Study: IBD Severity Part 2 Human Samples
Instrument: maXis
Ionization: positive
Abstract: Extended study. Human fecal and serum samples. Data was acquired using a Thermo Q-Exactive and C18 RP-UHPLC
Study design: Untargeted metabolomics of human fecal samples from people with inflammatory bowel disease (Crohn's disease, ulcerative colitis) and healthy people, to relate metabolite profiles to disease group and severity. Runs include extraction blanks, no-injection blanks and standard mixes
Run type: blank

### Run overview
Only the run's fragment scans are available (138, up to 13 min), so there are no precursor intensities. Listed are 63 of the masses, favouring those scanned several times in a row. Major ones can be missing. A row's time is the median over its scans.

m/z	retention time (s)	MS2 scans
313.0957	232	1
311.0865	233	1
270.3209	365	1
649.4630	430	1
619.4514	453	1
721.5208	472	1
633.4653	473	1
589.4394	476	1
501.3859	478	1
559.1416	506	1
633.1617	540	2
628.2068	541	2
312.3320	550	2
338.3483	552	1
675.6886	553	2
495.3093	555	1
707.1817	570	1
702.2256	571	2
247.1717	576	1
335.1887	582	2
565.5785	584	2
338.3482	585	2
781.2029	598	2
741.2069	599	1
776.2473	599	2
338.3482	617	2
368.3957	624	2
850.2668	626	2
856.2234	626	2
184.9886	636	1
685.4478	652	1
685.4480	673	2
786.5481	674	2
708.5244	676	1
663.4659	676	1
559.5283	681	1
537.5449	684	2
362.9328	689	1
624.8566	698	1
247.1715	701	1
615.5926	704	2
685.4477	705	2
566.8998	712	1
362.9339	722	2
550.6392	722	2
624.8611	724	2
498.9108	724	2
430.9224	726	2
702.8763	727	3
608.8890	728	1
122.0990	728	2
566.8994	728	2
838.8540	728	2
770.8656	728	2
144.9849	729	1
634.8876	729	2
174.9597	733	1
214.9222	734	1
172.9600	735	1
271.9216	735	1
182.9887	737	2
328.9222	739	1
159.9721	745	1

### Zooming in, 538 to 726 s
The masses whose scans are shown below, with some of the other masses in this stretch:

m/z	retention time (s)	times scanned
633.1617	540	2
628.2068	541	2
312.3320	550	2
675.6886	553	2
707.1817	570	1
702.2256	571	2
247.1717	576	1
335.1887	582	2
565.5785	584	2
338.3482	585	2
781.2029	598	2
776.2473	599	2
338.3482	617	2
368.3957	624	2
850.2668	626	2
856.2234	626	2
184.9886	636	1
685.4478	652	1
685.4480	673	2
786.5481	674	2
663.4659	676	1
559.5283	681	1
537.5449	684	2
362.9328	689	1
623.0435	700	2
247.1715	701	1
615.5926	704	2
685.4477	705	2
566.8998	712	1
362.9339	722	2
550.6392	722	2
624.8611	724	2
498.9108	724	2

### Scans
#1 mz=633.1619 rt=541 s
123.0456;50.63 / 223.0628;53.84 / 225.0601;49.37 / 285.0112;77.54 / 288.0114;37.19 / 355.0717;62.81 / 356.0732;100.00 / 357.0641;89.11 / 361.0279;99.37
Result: Likely siloxane background ion. This scan alone may not settle the call.

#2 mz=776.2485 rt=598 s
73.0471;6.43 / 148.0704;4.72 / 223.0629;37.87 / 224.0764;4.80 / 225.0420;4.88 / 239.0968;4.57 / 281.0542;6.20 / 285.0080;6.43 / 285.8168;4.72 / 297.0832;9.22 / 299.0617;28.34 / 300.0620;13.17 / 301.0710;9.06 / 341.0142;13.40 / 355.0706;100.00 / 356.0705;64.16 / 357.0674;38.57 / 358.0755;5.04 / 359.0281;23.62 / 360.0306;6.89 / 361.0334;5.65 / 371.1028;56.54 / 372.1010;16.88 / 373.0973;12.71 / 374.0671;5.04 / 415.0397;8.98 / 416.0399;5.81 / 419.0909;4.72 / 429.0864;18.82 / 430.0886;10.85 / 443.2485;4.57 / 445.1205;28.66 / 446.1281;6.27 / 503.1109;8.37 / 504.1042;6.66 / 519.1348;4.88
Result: Likely siloxane background ion.

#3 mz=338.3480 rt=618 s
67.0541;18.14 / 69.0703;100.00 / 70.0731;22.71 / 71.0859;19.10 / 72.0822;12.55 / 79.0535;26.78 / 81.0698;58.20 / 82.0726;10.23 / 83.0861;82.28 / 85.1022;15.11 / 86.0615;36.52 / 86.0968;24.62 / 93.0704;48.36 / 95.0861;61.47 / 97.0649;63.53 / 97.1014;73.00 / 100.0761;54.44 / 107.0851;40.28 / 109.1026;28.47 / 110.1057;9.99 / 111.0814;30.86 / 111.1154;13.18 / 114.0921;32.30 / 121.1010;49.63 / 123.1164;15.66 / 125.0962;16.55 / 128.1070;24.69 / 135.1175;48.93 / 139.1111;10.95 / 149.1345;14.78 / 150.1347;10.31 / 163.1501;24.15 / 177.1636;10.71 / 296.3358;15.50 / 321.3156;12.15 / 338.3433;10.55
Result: C22H44NO+; most likely C22H43NO as [M+H]+. No structure assigned.
Fragment ions:
- 338.3433 = C22H44NO+ precursor
- 321.3156 = C22H41O+
- 177.1636 = C13H21+
- 139.1111 = C9H15O+
- 135.1175 = C10H15+
- 128.1070 = C7H14NO+
- 125.0962 = C8H13O+
- 123.1164 = C9H15+
- 121.1010 = C9H13+
- 114.0921 = C6H12NO+
- 111.1154 = C8H15+
- 111.0814 = C7H11O+
- 107.0851 = C8H11+
- 100.0761 = C5H10NO+
- 97.1014 = C7H13+
- 97.0649 = C6H9O+
- 95.0861 = C7H11+
- 93.0704 = C7H9+
- 86.0968 = C5H12N+
- 86.0615 = C4H8NO+
- 85.1022 = C6H13+
- 83.0861 = C6H11+
- 81.0698 = C6H9+
- 79.0535 = C6H7+
- 72.0822 = C4H10N+
- 71.0859 = C5H11+
- 69.0703 = C5H9+
- 67.0541 = C5H7+

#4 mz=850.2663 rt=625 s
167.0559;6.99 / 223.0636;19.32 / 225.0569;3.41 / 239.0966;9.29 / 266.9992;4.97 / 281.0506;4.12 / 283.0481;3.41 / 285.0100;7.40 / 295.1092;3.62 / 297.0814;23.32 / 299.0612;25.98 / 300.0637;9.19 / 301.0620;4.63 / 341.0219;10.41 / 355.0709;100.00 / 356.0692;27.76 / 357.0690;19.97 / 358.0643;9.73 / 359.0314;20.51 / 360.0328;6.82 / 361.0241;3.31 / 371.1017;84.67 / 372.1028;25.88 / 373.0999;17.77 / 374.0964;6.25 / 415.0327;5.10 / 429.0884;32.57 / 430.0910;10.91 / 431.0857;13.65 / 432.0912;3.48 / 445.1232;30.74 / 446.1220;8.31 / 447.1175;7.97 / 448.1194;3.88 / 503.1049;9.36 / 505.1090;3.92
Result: Likely siloxane background ion.

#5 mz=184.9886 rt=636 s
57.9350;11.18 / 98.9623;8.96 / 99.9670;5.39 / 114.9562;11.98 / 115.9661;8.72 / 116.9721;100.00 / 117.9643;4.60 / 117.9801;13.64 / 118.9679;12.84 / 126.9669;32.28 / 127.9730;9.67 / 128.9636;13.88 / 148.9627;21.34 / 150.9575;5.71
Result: Likely inorganic or metal-containing ion.

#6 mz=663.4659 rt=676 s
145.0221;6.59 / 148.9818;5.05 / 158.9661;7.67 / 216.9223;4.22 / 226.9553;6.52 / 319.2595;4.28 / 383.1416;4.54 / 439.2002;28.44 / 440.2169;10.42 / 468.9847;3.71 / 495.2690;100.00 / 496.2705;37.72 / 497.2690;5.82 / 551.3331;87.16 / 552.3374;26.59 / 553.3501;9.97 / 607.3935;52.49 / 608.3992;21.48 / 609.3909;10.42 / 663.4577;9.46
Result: [M+H]+ of C42H63O4P, probably Tris(2,4-di-tert-butylphenyl)phosphate, CC(C)(C)c1ccc(OP(=O)(Oc2ccc(C(C)(C)C)cc2C(C)(C)C)Oc2ccc(C(C)(C)C)cc2C(C)(C)C)c(C(C)(C)C)c1.
Structure candidates for C42H63O4P [M+H]+, most likely first:
- 0.82 Tris(2,4-di-tert-butylphenyl)phosphate, CC(C)(C)c1ccc(OP(=O)(Oc2ccc(C(C)(C)C)cc2C(C)(C)C)Oc2ccc(C(C)(C)C)cc2C(C)(C)C)c(C(C)(C)C)c1
- 0.18 not listed
Fragment ions:
- 663.4577 = C42H64O4P+ precursor
- 607.3935 = C38H56O4P+
- 495.2690 = C30H40O4P+
- 439.2002 = C26H32O4P+
- 383.1416 = C22H24O4P+

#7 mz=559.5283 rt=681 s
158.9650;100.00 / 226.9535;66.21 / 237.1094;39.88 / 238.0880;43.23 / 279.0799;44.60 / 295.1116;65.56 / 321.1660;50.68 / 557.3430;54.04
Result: Likely inorganic or metal-containing ion. This scan alone may not settle the call.

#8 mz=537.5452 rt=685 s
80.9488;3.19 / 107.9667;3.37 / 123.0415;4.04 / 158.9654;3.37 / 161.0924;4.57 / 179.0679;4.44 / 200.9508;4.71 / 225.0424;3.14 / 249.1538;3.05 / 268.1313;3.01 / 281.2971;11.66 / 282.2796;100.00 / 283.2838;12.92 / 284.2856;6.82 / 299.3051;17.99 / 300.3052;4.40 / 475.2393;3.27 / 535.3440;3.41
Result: Tentatively N-[2-(hexadecanoylamino)ethyl]hexadecanamide, CCCCCCCCCCCCCCCC(=O)NCCNC(=O)CCCCCCCCCCCCCCC or a related isomer (C34H68N2O2, [M+H]+). Likely class: Fatty Acyls.
Fragment ions:
- 299.3051 = C18H39N2O+
- 282.2796 = C18H36NO+
- 123.0415 = C7H7O2+

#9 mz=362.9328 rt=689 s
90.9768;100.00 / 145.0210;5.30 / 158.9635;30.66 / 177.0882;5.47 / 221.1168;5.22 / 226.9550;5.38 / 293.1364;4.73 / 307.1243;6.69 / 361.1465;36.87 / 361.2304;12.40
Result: Likely inorganic or metal-containing ion.

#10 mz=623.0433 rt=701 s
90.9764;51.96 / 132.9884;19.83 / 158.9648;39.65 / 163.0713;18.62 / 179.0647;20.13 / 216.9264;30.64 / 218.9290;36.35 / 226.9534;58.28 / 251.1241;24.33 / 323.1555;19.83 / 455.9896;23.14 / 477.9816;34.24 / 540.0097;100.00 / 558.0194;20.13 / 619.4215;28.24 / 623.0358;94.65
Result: Likely inorganic or metal-containing ion. This scan alone may not settle the call.

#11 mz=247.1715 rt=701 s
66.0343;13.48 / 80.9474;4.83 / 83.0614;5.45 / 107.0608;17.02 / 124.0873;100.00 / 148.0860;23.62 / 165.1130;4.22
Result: Best ion formula, uncertain: C16H23O2+.

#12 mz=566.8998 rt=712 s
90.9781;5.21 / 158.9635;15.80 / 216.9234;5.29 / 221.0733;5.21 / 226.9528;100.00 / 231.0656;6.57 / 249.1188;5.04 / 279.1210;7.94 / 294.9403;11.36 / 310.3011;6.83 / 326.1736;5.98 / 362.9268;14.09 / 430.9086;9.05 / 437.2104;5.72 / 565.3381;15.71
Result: Likely inorganic or metal-containing ion.

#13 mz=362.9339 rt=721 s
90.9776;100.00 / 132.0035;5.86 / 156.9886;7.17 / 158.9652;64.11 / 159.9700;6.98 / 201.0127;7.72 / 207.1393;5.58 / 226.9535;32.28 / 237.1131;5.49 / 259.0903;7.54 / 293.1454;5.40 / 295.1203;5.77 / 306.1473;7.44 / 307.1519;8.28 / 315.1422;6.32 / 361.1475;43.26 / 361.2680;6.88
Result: Likely inorganic or metal-containing ion.

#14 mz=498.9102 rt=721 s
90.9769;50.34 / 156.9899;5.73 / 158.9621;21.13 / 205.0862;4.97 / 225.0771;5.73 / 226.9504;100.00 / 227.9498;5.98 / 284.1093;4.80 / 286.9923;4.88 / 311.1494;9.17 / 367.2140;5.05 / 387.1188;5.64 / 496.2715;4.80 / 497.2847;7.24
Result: Likely inorganic or metal-containing ion.

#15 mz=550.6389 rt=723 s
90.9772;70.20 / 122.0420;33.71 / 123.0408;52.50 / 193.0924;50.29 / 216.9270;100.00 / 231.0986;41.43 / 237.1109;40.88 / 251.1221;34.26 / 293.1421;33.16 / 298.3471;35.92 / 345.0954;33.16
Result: Likely inorganic or metal-containing ion. This scan alone may not settle the call.

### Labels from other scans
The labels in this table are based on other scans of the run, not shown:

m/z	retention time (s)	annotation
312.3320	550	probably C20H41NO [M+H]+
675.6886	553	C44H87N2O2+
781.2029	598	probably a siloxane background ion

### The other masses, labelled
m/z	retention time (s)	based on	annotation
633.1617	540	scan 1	probably a siloxane background ion
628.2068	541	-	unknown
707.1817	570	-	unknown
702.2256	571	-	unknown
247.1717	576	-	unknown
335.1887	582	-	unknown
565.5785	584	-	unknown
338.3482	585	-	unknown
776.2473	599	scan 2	probably a siloxane background ion
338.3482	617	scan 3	probably C22H43NO [M+H]+
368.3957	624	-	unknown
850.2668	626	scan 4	probably a siloxane background ion
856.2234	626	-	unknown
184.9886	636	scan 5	probably an inorganic or metal-containing ion
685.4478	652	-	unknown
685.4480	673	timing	probably [M+Na]+ of the molecule that gives 663.4659 (likely Tris(2,4-di-tert-butylphenyl)phosphate), usually a lab contaminant
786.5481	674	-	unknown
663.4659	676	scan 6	likely Tris(2,4-di-tert-butylphenyl)phosphate, C42H63O4P [M+H]+, usually a lab contaminant
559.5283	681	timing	probably [M+Na]+ of the molecule that gives 537.5449 (tentatively N-[2-(hexadecanoylamino)ethyl]hexadecanamide or an isomer), usually a lab contaminant
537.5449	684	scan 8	tentatively N-[2-(hexadecanoylamino)ethyl]hexadecanamide or an isomer, C34H68N2O2 [M+H]+, usually a lab contaminant
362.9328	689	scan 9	probably an inorganic or metal-containing ion
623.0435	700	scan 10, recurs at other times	probably an inorganic or metal-containing ion (perhaps background, or a peak's tail)
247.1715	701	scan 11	tentatively C16H23O2+
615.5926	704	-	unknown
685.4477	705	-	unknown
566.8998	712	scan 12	probably an inorganic or metal-containing ion
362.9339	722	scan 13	probably an inorganic or metal-containing ion
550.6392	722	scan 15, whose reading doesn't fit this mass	unknown
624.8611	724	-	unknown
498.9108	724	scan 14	probably an inorganic or metal-containing ion

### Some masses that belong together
- At 676 s, 2 masses probably come from one molecule, likely Tris(2,4-di-tert-butylphenyl)phosphate (C42H63O4P), usually a lab contaminant: 663.4659 [M+H]+ and 685.4480 [M+Na]+.
- At 684 s, 2 masses probably come from one molecule, tentatively N-[2-(hexadecanoylamino)ethyl]hexadecanamide or an isomer (C34H68N2O2), usually a lab contaminant: 537.5449 [M+H]+ and 559.5283 [M+Na]+.